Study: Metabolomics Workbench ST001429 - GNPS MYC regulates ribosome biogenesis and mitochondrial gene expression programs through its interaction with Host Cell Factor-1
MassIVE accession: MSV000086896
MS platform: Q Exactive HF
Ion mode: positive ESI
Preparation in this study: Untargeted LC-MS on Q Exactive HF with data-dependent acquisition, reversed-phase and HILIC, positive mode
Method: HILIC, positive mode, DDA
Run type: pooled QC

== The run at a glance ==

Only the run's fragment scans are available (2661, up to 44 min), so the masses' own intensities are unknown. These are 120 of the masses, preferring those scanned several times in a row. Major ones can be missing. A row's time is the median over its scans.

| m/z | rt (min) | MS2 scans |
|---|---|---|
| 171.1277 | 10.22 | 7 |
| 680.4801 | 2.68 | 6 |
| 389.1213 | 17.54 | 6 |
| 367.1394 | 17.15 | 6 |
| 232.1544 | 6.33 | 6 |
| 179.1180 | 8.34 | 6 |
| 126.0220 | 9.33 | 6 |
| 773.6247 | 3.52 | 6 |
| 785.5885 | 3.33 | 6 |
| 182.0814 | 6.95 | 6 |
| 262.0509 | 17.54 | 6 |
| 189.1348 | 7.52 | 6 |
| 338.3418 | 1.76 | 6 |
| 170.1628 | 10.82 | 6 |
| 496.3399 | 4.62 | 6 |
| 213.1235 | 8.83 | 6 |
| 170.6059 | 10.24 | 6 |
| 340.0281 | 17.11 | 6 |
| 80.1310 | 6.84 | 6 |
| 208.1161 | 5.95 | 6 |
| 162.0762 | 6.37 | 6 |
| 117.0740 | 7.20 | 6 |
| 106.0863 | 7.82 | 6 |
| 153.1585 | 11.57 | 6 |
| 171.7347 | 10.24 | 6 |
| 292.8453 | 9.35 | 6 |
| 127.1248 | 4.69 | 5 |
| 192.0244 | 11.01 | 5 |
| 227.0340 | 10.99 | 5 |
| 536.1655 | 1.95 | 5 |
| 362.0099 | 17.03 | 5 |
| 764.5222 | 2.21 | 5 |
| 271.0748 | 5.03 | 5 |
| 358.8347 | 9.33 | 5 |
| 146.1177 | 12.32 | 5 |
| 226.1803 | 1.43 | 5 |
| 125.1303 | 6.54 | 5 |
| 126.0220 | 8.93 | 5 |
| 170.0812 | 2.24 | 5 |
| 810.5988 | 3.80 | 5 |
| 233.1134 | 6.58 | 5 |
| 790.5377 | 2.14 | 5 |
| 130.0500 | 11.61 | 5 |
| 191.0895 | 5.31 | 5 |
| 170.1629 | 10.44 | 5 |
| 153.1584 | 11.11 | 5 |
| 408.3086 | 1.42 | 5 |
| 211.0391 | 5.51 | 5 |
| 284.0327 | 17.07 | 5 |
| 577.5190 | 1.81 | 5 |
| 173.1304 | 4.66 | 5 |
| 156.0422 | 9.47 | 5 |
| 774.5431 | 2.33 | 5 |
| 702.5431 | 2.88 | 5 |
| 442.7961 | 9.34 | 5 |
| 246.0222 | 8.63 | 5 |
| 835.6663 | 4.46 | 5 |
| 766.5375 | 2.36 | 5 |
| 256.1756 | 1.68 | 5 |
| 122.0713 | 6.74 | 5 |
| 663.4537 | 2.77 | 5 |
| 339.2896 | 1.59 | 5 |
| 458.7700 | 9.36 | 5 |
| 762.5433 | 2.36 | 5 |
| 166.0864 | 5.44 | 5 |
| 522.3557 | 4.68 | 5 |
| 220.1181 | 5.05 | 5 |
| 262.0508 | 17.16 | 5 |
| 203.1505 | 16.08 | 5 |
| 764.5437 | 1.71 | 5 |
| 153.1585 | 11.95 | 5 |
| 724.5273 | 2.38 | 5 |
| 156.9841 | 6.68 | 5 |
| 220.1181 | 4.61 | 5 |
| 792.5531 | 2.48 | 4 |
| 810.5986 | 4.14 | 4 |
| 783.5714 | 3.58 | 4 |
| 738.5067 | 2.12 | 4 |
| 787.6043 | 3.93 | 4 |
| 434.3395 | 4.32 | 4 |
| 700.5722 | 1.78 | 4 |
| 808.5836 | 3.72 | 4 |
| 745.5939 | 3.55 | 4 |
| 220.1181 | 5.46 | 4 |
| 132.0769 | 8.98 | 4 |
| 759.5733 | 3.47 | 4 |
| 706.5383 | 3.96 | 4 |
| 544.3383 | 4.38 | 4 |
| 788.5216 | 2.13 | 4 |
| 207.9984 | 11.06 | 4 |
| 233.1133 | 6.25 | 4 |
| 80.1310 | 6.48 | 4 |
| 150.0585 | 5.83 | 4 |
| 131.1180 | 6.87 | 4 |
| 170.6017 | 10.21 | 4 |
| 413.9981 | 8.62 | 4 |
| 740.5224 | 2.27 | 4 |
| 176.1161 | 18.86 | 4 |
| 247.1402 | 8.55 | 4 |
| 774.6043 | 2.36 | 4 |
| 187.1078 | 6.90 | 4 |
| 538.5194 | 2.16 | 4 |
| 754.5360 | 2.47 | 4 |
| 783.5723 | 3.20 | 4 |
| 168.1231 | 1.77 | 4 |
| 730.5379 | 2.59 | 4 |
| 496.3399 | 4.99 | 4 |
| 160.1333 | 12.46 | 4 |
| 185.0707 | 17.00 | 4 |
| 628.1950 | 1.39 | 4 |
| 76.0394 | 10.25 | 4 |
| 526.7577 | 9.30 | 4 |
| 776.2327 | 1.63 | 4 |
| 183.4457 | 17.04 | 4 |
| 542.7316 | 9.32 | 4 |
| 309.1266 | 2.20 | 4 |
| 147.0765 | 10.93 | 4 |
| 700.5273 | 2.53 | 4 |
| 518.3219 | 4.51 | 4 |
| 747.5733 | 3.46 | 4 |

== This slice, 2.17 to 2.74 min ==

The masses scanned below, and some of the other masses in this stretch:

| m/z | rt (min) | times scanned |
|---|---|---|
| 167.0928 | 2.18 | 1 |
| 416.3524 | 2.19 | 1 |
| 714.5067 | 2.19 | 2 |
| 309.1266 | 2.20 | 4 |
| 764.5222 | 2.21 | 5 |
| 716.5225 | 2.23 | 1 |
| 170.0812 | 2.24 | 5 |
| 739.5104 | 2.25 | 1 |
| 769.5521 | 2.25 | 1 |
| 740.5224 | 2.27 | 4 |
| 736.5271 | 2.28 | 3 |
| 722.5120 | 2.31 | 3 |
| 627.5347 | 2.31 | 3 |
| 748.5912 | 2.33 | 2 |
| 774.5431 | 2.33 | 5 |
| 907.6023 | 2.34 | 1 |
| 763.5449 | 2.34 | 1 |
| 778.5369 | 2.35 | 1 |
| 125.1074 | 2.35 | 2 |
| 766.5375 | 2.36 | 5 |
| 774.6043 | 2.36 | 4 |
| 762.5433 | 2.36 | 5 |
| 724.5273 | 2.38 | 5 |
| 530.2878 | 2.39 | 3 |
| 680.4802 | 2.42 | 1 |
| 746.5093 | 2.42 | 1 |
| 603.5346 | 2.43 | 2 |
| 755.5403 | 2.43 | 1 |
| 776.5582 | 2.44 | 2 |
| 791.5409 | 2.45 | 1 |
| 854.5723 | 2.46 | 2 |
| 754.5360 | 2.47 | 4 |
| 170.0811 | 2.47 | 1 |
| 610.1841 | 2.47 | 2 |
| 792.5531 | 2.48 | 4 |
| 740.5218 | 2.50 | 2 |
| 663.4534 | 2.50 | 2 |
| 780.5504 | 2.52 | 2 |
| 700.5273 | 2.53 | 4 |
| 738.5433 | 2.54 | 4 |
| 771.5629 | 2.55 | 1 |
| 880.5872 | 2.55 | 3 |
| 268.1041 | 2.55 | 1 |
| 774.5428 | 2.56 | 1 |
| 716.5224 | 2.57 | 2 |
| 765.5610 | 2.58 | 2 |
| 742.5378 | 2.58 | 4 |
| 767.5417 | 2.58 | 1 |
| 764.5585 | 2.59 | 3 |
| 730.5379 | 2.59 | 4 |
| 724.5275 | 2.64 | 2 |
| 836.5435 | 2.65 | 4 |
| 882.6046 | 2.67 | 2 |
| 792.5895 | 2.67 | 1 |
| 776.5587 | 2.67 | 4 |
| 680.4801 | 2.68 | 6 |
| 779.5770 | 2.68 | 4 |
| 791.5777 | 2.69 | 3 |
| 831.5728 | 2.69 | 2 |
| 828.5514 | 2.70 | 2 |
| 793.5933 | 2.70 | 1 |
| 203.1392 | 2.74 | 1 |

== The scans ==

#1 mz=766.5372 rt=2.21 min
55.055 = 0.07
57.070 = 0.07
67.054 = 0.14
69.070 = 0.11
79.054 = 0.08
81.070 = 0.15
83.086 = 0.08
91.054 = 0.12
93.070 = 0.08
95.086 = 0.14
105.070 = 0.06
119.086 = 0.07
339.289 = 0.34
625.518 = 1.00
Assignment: Level 3: PE 38:5 | C43H76NO8P | [M+H]+. Sum composition; the individual chains are not resolved.
Fragment ions:
- 625.518 = C41H69O4+ loss of C2H8NO4P
- 339.289 = C21H39O3+
- 119.086 = C9H11+
- 105.070 = C8H9+
- 95.086 = C7H11+
- 93.070 = C7H9+
- 91.054 = C7H7+
- 83.086 = C6H11+
- 81.070 = C6H9+
- 79.054 = C6H7+
- 69.070 = C5H9+
- 67.054 = C5H7+
- 57.070 = C4H9+
- 55.055 = C4H7+

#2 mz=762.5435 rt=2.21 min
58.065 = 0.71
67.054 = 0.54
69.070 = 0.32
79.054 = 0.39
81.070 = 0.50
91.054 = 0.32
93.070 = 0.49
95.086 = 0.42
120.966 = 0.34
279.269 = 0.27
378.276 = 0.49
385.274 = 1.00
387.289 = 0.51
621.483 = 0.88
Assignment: Ion formula C44H77NO7P+; adduct and structure open. (p = 0.96). Class: Glycerophospholipids.
Fragment ions:
- 387.289 = C25H39O3+
- 385.274 = C25H37O3+
- 378.276 = C19H41NO4P+
- 279.269 = C19H35O+
- 95.086 = C7H11+
- 93.070 = C7H9+
- 91.054 = C7H7+
- 81.070 = C6H9+
- 79.054 = C6H7+
- 69.070 = C5H9+
- 67.054 = C5H7+
- 58.065 = C3H8N+

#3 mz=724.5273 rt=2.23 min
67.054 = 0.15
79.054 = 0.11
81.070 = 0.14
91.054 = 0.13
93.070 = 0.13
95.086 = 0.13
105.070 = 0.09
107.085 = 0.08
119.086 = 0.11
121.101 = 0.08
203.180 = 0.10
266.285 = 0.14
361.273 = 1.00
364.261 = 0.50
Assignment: [M+H]+ of PE O-36:5, C41H74NO7P. (p = 0.98).
Fragment ions:
- 364.261 = C18H39NO4P+
- 361.273 = C23H37O3+
- 266.285 = C18H36N+
- 203.180 = C15H23+
- 121.101 = C9H13+
- 119.086 = C9H11+
- 107.085 = C8H11+
- 105.070 = C8H9+
- 95.086 = C7H11+
- 93.070 = C7H9+
- 91.054 = C7H7+
- 81.070 = C6H9+
- 79.054 = C6H7+
- 67.054 = C5H7+

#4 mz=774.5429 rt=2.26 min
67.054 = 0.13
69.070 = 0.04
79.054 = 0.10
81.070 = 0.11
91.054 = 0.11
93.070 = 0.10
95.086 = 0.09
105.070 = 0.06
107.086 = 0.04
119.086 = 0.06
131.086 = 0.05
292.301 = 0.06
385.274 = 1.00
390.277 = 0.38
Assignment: Ion formula C45H77NO7P+; adduct and structure open. (p = 1.00). Class: Glycerophospholipids.
Fragment ions:
- 390.277 = C20H41NO4P+
- 385.274 = C25H37O3+
- 292.301 = C20H38N+
- 131.086 = C10H11+
- 119.086 = C9H11+
- 107.086 = C8H11+
- 105.070 = C8H9+
- 95.086 = C7H11+
- 93.070 = C7H9+
- 91.054 = C7H7+
- 81.070 = C6H9+
- 79.054 = C6H7+
- 69.070 = C5H9+
- 67.054 = C5H7+

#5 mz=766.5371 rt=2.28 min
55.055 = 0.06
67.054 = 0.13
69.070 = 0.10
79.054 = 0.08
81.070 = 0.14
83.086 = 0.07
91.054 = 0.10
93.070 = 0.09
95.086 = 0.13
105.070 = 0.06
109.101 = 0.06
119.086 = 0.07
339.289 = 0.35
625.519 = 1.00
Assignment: Lipid: PE 38:5 (C43H76NO8P, [M+H]+).
Fragment ions:
- 625.519 = C41H69O4+ loss of C2H8NO4P
- 339.289 = C21H39O3+
- 119.086 = C9H11+
- 109.101 = C8H13+
- 105.070 = C8H9+
- 95.086 = C7H11+
- 93.070 = C7H9+
- 91.054 = C7H7+
- 83.086 = C6H11+
- 81.070 = C6H9+
- 79.054 = C6H7+
- 69.070 = C5H9+
- 67.054 = C5H7+
- 55.055 = C4H7+

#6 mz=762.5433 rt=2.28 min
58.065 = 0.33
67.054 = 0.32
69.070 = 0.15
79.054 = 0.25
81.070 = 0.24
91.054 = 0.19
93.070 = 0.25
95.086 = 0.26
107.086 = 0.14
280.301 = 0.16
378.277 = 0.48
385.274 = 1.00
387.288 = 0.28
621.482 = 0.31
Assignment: Ion formula C44H77NO7P+; adduct and structure open. (p = 0.96). Class: Glycerophospholipids.
Fragment ions:
- 385.274 = C25H37O3+
- 378.277 = C19H41NO4P+
- 280.301 = C19H38N+
- 107.086 = C8H11+
- 95.086 = C7H11+
- 93.070 = C7H9+
- 91.054 = C7H7+
- 81.070 = C6H9+
- 79.054 = C6H7+
- 69.070 = C5H9+
- 67.054 = C5H7+
- 58.065 = C3H8N+

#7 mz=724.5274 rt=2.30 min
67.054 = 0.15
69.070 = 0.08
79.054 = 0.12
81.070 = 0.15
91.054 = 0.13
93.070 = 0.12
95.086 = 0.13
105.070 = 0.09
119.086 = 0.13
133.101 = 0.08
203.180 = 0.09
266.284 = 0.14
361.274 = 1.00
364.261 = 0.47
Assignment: [M+H]+ of PE O-36:5, C41H74NO7P. (p = 0.98).
Fragment ions:
- 364.261 = C18H39NO4P+
- 361.274 = C23H37O3+
- 266.284 = C18H36N+
- 203.180 = C15H23+
- 133.101 = C10H13+
- 119.086 = C9H11+
- 105.070 = C8H9+
- 95.086 = C7H11+
- 93.070 = C7H9+
- 91.054 = C7H7+
- 81.070 = C6H9+
- 79.054 = C6H7+
- 69.070 = C5H9+
- 67.054 = C5H7+

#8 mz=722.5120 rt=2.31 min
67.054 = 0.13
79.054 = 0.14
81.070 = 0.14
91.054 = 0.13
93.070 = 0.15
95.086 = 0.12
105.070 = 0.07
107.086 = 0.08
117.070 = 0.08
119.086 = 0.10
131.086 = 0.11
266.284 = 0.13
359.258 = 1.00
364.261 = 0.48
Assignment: Ion formula C41H73NO7P+; adduct and structure open. (p = 1.00). Class: Glycerophospholipids.
Fragment ions:
- 364.261 = C18H39NO4P+
- 359.258 = C23H35O3+
- 266.284 = C18H36N+
- 131.086 = C10H11+
- 119.086 = C9H11+
- 117.070 = C9H9+
- 107.086 = C8H11+
- 105.070 = C8H9+
- 95.086 = C7H11+
- 93.070 = C7H9+
- 91.054 = C7H7+
- 81.070 = C6H9+
- 79.054 = C6H7+
- 67.054 = C5H7+

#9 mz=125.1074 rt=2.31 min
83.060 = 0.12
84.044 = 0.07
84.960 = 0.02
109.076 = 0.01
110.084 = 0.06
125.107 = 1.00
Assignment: Ion formula C7H13N2+; adduct and structure open. (p = 1.00).
Fragment ions:
- 125.107 = C7H13N2+ (precursor)
- 109.076 = C6H9N2+ loss of CH4
- 83.060 = C4H7N2+ loss of C3H6

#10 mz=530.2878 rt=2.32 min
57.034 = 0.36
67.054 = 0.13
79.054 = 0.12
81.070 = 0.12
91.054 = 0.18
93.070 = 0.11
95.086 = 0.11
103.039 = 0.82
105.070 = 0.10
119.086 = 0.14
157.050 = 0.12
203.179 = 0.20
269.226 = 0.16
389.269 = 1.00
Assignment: Ion formula C26H45NO8P+; adduct and structure open. (p = 0.92). Class: Glycerophospholipids.
Fragment ions:
- 389.269 = C24H37O4+ loss of C2H8NO4P
- 269.226 = C20H29+
- 203.179 = C15H23+
- 157.050 = C7H9O4+
- 119.086 = C9H11+
- 105.070 = C8H9+
- 103.039 = C4H7O3+
- 95.086 = C7H11+
- 93.070 = C7H9+
- 91.054 = C7H7+
- 81.070 = C6H9+
- 79.054 = C6H7+
- 67.054 = C5H7+
- 57.034 = C3H5O+

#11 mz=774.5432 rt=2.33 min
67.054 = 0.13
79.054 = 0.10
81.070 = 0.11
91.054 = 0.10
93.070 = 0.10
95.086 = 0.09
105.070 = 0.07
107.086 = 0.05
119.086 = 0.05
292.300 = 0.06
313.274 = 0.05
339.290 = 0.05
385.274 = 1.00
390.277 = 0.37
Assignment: Ion formula C45H77NO7P+; adduct and structure open. (p = 1.00). Class: Glycerophospholipids.
Fragment ions:
- 390.277 = C20H41NO4P+
- 385.274 = C25H37O3+
- 339.290 = C21H39O3+
- 313.274 = C19H37O3+
- 292.300 = C20H38N+
- 119.086 = C9H11+
- 107.086 = C8H11+
- 105.070 = C8H9+
- 95.086 = C7H11+
- 93.070 = C7H9+
- 91.054 = C7H7+
- 81.070 = C6H9+
- 79.054 = C6H7+
- 67.054 = C5H7+

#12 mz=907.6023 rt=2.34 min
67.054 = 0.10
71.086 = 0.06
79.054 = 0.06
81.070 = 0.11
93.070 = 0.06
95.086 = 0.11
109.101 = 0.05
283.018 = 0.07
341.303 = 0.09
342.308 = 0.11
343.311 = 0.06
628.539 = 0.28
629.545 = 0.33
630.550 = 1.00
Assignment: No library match. No formula scored well. Fragments with one fitting formula: 109.101 C8H13+, 95.086 C7H11+, 93.070 C7H9+, 81.070 C6H9+, 79.054 C6H7+, 71.086 C5H11+, 67.054 C5H7+.

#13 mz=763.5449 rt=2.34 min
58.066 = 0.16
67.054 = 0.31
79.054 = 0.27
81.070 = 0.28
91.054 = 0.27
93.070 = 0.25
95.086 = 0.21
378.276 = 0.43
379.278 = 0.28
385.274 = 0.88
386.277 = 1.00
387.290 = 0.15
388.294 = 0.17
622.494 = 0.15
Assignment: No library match. No formula scored well. Fragments with one fitting formula: 95.086 C7H11+, 93.070 C7H9+, 91.054 C7H7+, 81.070 C6H9+, 79.054 C6H7+, 67.054 C5H7+, 58.066 C3H8N+. Possible markers: 91.054 (benzyl or tropylium).

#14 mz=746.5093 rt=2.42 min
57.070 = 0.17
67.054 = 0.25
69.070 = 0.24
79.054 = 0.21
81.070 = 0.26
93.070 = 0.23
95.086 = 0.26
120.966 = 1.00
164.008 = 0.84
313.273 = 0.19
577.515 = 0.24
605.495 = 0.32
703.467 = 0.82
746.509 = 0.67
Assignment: Appears at about the same time as scan 3, and the two masses fit one molecule, C41H74NO7P, as [M+H]+ there and [M+Na]+ here. The ion is then C41H74NNaO7P+.
Fragment ions:
- 746.509 = C41H74NNaO7P+ (precursor)
- 703.467 = C39H69NaO7P+ loss of C2H5N
- 605.495 = C37H68NO3P+•
- 577.515 = C35H70NaO4+ loss of C6H4NO3P
- 313.273 = C19H37O3+
- 164.008 = C2H8NNaO4P+
- 95.086 = C7H11+
- 93.070 = C7H9+
- 81.070 = C6H9+
- 79.054 = C6H7+
- 69.070 = C5H9+
- 67.054 = C5H7+
- 57.070 = C4H9+

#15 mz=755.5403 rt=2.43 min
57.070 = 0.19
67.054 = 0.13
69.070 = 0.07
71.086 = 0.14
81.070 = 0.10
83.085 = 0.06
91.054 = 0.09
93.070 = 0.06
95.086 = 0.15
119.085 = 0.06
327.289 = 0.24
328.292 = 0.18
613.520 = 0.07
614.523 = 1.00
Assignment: Ion formula C42H77NO8P+; adduct and structure open. What was isolated is the M+1 isotope of that ion.

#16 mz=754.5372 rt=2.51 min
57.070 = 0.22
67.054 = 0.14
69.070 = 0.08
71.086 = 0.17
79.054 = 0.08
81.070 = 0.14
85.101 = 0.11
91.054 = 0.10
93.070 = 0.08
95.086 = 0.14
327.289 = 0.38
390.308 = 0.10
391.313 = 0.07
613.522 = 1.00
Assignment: Level 3: PE 37:4 | C42H76NO8P | [M+H]+. Only the total of carbons and double bonds is known.
Fragment ions:
- 327.289 = C20H39O3+
- 95.086 = C7H11+
- 93.070 = C7H9+
- 91.054 = C7H7+
- 85.101 = C6H13+
- 81.070 = C6H9+
- 79.054 = C6H7+
- 71.086 = C5H11+
- 69.070 = C5H9+
- 67.054 = C5H7+
- 57.070 = C4H9+

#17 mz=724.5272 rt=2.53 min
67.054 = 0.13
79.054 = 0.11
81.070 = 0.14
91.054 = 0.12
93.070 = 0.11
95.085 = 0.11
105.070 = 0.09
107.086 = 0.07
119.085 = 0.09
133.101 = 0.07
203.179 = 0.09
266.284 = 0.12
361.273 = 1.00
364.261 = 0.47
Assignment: Ion formula C41H75NO7P+; adduct and structure open. (p = 1.00). Class: Glycerophospholipids.
Fragment ions:
- 364.261 = C18H39NO4P+
- 361.273 = C23H37O3+
- 266.284 = C18H36N+
- 203.179 = C15H23+
- 133.101 = C10H13+
- 119.085 = C9H11+
- 107.086 = C8H11+
- 105.070 = C8H9+
- 95.085 = C7H11+
- 93.070 = C7H9+
- 91.054 = C7H7+
- 81.070 = C6H9+
- 79.054 = C6H7+
- 67.054 = C5H7+

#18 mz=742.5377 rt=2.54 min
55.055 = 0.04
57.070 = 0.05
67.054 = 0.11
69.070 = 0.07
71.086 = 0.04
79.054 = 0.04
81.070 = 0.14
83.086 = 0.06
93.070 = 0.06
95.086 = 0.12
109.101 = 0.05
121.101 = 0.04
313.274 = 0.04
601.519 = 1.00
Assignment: phosphatidylethanolamine; PE 36:3; C41H76NO8P; [M+H]+. Sum composition; the individual chains are not resolved.
Fragment ions:
- 601.519 = C39H69O4+ loss of C2H8NO4P
- 121.101 = C9H13+
- 109.101 = C8H13+
- 95.086 = C7H11+
- 93.070 = C7H9+
- 83.086 = C6H11+
- 81.070 = C6H9+
- 79.054 = C6H7+
- 69.070 = C5H9+
- 67.054 = C5H7+
- 57.070 = C4H9+

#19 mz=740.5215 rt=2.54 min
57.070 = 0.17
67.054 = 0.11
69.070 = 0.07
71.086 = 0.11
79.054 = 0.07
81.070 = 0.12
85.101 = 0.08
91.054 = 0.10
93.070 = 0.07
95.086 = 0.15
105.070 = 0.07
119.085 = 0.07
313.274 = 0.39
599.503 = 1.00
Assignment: Fragments are those of a phosphatidylethanolamine. Mass fits PE 36:4, C41H74NO8P, as [M+H]+. Only the total of carbons and double bonds is known.
Fragment ions:
- 599.503 = C39H67O4+ loss of C2H8NO4P
- 313.274 = C19H37O3+
- 119.085 = C9H11+
- 105.070 = C8H9+
- 95.086 = C7H11+
- 93.070 = C7H9+
- 91.054 = C7H7+
- 85.101 = C6H13+
- 81.070 = C6H9+
- 79.054 = C6H7+
- 71.086 = C5H11+
- 69.070 = C5H9+
- 67.054 = C5H7+
- 57.070 = C4H9+

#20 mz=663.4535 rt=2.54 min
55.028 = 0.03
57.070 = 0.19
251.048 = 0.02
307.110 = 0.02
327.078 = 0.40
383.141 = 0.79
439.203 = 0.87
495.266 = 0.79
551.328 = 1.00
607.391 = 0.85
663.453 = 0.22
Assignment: Ion formula C42H64O4P+; adduct and structure open. (p = 0.99). Class: Organic phosphoric acids and derivatives.
Fragment ions:
- 663.453 = C42H64O4P+ (precursor)
- 607.391 = C38H56O4P+ loss of C4H8
- 551.328 = C34H48O4P+ loss of C8H16
- 495.266 = C30H40O4P+ loss of C12H24
- 439.203 = C26H32O4P+
- 383.141 = C22H24O4P+
- 327.078 = C18H16O4P+
- 57.070 = C4H9+

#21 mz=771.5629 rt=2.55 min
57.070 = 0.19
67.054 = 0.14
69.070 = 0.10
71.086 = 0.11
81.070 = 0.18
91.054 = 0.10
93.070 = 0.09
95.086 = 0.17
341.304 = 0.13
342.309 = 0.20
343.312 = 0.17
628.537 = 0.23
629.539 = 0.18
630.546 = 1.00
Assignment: Elutes with scan 16, and the two masses fit one molecule, C42H76NO8P, as [M+H]+ there and [M+NH4]+ here. Going by this scan only: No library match. No formula scored well. Fragments with one fitting formula: 95.086 C7H11+, 93.070 C7H9+, 91.054 C7H7+, 81.070 C6H9+, 71.086 C5H11+, 69.070 C5H9+, 67.054 C5H7+, 57.070 C4H9+.

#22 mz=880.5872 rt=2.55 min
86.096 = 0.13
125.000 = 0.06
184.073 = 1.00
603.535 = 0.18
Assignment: Fragments are those of a phosphatidylcholine. Mass fits PC 44:11, C52H82NO8P, as [M+H]+.
Fragment ions:
- 603.535 = C39H71O4+
- 184.073 = C5H15NO4P+
- 125.000 = C2H6O4P+
- 86.096 = C5H12N+

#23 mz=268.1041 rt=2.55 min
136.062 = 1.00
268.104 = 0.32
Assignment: Ion C10H14N5O4+, likely [M+H]+ of C10H13N5O4; structure open. (p = 0.81).
Structure candidates for C10H13N5O4 [M+H]+, most likely first:
- 2-(hydroxymethyl)-5-(2-imino-1H-purin-9-yl)oxolane-3,4-diol, N=c1nc2c(c[nH]1)ncn2C1OC(CO)C(O)C1O (0.11)
- Adenosine, Nc1ncnc2c1ncn2C1OC(CO)C(O)C1O (0.07)
- 2-(6-aminopurin-9-yl)-5-methoxyoxolane-3,4-diol, COC1OC(n2cnc3c(N)ncnc32)C(O)C1O (0.05)
- none of these (0.77)
Fragment ions:
- 268.104 = C10H14N5O4+ (precursor)
- 136.062 = C5H6N5+ loss of C5H8O4

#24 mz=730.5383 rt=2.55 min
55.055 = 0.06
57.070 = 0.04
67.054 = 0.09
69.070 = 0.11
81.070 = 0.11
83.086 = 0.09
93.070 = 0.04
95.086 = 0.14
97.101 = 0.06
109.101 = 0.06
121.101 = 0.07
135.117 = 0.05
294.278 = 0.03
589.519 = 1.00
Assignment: phosphatidylethanolamine; PE 35:2; C40H76NO8P; [M+H]+. Sum composition; the individual chains are not resolved.
Fragment ions:
- 589.519 = C38H69O4+ loss of C2H8NO4P
- 135.117 = C10H15+
- 121.101 = C9H13+
- 109.101 = C8H13+
- 97.101 = C7H13+
- 95.086 = C7H11+
- 83.086 = C6H11+
- 81.070 = C6H9+
- 69.070 = C5H9+
- 67.054 = C5H7+
- 57.070 = C4H9+
- 55.055 = C4H7+

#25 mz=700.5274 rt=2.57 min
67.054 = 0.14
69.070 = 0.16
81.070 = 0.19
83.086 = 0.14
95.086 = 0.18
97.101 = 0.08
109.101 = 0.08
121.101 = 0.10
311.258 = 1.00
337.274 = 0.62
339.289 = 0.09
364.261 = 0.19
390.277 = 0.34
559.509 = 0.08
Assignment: [M+H]+ of PE O-34:3, C39H74NO7P. (p = 0.95).
Fragment ions:
- 559.509 = C37H67O3+ loss of C2H8NO4P
- 390.277 = C20H41NO4P+
- 364.261 = C18H39NO4P+
- 339.289 = C21H39O3+
- 337.274 = C21H37O3+
- 311.258 = C19H35O3+
- 121.101 = C9H13+
- 109.101 = C8H13+
- 97.101 = C7H13+
- 95.086 = C7H11+
- 83.086 = C6H11+
- 81.070 = C6H9+
- 69.070 = C5H9+
- 67.054 = C5H7+

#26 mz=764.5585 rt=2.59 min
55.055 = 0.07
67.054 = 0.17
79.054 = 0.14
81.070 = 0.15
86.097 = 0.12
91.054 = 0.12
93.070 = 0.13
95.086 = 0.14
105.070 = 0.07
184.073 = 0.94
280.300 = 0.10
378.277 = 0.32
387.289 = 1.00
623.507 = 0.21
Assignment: ether phosphatidylcholine; PC O-36:6; C44H78NO7P; [M+H]+. Sum composition; the individual chains are not resolved.
Fragment ions:
- 387.289 = C25H39O3+
- 378.277 = C19H41NO4P+
- 280.300 = C19H38N+
- 184.073 = C5H15NO4P+
- 105.070 = C8H9+
- 95.086 = C7H11+
- 93.070 = C7H9+
- 91.054 = C7H7+
- 86.097 = C5H12N+
- 81.070 = C6H9+
- 79.054 = C6H7+
- 67.054 = C5H7+
- 55.055 = C4H7+

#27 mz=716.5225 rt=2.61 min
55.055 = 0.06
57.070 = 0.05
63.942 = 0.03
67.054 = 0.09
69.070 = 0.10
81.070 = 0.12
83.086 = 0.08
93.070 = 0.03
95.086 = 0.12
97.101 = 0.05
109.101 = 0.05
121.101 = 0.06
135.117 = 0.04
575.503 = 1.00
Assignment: [M+H]+ of PE 34:2, C39H74NO8P (rule-based lipid annotation).
Fragment ions:
- 575.503 = C37H67O4+ loss of C2H8NO4P
- 135.117 = C10H15+
- 121.101 = C9H13+
- 109.101 = C8H13+
- 97.101 = C7H13+
- 95.086 = C7H11+
- 83.086 = C6H11+
- 81.070 = C6H9+
- 69.070 = C5H9+
- 67.054 = C5H7+
- 57.070 = C4H9+
- 55.055 = C4H7+

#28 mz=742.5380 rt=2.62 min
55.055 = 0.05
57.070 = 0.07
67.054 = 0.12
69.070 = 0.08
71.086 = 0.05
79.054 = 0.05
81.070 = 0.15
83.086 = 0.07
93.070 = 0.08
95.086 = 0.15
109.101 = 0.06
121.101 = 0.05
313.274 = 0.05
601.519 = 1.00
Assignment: [M+H]+ of PE 36:3, C41H76NO8P (rule-based lipid annotation).
Fragment ions:
- 601.519 = C39H69O4+ loss of C2H8NO4P
- 313.274 = C19H37O3+
- 121.101 = C9H13+
- 109.101 = C8H13+
- 95.086 = C7H11+
- 93.070 = C7H9+
- 83.086 = C6H11+
- 81.070 = C6H9+
- 79.054 = C6H7+
- 71.086 = C5H11+
- 69.070 = C5H9+
- 67.054 = C5H7+
- 57.070 = C4H9+
- 55.055 = C4H7+

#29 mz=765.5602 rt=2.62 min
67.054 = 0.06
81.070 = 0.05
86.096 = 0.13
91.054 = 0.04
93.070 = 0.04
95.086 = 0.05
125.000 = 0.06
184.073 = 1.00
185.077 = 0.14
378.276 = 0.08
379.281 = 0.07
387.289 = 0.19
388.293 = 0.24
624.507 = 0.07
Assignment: Tentative composition C44H79NO7P+. What was isolated is the M+1 isotope of that ion. (p = 0.69)

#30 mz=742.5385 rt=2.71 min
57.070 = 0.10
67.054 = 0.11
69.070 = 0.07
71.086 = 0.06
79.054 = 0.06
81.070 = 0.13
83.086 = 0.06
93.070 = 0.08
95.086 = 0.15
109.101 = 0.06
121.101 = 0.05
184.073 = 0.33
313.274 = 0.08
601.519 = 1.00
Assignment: Ion formula C41H77NO8P+; adduct and structure open. (p = 1.00). Class: Glycerophospholipids.
Fragment ions:
- 601.519 = C39H69O4+ loss of C2H8NO4P
- 313.274 = C19H37O3+
- 184.073 = C5H15NO4P+
- 121.101 = C9H13+
- 109.101 = C8H13+
- 95.086 = C7H11+
- 93.070 = C7H9+
- 83.086 = C6H11+
- 81.070 = C6H9+
- 79.054 = C6H7+
- 71.086 = C5H11+
- 69.070 = C5H9+
- 67.054 = C5H7+
- 57.070 = C4H9+

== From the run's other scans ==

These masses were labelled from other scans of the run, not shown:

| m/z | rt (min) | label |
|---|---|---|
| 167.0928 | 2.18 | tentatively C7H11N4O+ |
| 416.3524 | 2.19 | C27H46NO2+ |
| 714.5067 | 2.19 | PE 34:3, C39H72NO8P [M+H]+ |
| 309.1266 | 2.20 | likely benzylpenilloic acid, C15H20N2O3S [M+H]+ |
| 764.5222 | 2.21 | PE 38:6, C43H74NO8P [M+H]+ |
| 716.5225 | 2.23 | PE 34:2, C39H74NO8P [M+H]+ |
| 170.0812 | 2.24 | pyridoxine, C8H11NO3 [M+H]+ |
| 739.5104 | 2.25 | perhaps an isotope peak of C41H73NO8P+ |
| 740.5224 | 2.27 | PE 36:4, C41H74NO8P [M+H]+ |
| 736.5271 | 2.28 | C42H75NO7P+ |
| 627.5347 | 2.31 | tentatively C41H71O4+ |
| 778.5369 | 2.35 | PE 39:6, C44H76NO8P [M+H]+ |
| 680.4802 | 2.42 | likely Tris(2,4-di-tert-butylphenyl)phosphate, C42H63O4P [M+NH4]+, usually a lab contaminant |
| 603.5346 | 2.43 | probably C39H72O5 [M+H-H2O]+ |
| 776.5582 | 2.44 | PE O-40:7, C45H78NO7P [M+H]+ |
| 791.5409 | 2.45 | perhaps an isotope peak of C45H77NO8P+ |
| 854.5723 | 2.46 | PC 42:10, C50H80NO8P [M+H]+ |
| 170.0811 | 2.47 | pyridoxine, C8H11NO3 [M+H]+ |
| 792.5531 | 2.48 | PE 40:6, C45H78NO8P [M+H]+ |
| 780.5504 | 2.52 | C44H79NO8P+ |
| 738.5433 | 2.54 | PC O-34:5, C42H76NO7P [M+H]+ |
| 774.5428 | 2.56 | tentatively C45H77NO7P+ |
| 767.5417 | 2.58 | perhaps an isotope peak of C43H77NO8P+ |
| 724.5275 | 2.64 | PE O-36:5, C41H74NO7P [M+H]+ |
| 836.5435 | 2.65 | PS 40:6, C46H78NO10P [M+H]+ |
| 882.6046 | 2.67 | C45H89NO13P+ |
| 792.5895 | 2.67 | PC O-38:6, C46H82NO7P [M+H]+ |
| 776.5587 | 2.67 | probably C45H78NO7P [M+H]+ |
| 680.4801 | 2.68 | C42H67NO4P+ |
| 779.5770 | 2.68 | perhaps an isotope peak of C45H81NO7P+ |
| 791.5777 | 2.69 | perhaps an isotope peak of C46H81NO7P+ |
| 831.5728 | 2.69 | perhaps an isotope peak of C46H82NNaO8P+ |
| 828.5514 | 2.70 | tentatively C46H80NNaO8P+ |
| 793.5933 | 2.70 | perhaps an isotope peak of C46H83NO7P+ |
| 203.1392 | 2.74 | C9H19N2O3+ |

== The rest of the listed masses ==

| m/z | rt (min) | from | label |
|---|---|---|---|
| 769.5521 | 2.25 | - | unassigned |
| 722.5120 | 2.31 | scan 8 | C41H73NO7P+ |
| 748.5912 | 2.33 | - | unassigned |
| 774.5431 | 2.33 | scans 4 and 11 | C45H77NO7P+ |
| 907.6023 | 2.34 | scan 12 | unassigned |
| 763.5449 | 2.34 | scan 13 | unassigned |
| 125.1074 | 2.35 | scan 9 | C7H13N2+ |
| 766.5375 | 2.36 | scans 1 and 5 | PE 38:5, C43H76NO8P [M+H]+ |
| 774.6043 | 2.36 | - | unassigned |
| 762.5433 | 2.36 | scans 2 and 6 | C44H77NO7P+ |
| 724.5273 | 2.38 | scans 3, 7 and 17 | PE O-36:5, C41H74NO7P [M+H]+ |
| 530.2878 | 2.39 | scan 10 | C26H45NO8P+ |
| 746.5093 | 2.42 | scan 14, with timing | probably [M+Na]+ of the molecule that gives 724.5273 (PE O-36:5) |
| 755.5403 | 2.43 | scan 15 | perhaps an isotope peak of C42H77NO8P+ |
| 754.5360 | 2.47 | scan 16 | PE 37:4, C42H76NO8P [M+H]+ |
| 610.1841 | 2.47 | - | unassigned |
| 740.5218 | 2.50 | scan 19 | PE 36:4, C41H74NO8P [M+H]+ |
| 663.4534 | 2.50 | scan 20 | C42H64O4P+ |
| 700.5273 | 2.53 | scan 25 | PE O-34:3, C39H74NO7P [M+H]+ |
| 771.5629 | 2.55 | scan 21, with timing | probably [M+NH4]+ of the molecule that gives 754.5360 (PE 37:4) |
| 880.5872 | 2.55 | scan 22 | PC 44:11, C52H82NO8P [M+H]+ |
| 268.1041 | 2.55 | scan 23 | probably C10H13N5O4 [M+H]+ |
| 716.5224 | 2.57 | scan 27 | PE 34:2, C39H74NO8P [M+H]+ |
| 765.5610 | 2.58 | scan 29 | perhaps an isotope peak of C44H79NO7P+ |
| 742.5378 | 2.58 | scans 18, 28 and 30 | PE 36:3, C41H76NO8P [M+H]+ |
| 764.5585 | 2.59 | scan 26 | PC O-36:6, C44H78NO7P [M+H]+ |
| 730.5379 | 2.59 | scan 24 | PE 35:2, C40H76NO8P [M+H]+ |

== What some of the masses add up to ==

- At 2.38 min, 2 masses probably come from one molecule, PE O-36:5 (C41H74NO7P): 724.5273 [M+H]+ and 746.5093 [M+Na]+.
- At 2.47 min, 2 masses probably come from one molecule, PE 37:4 (C42H76NO8P): 754.5360 [M+H]+ and 771.5629 [M+NH4]+.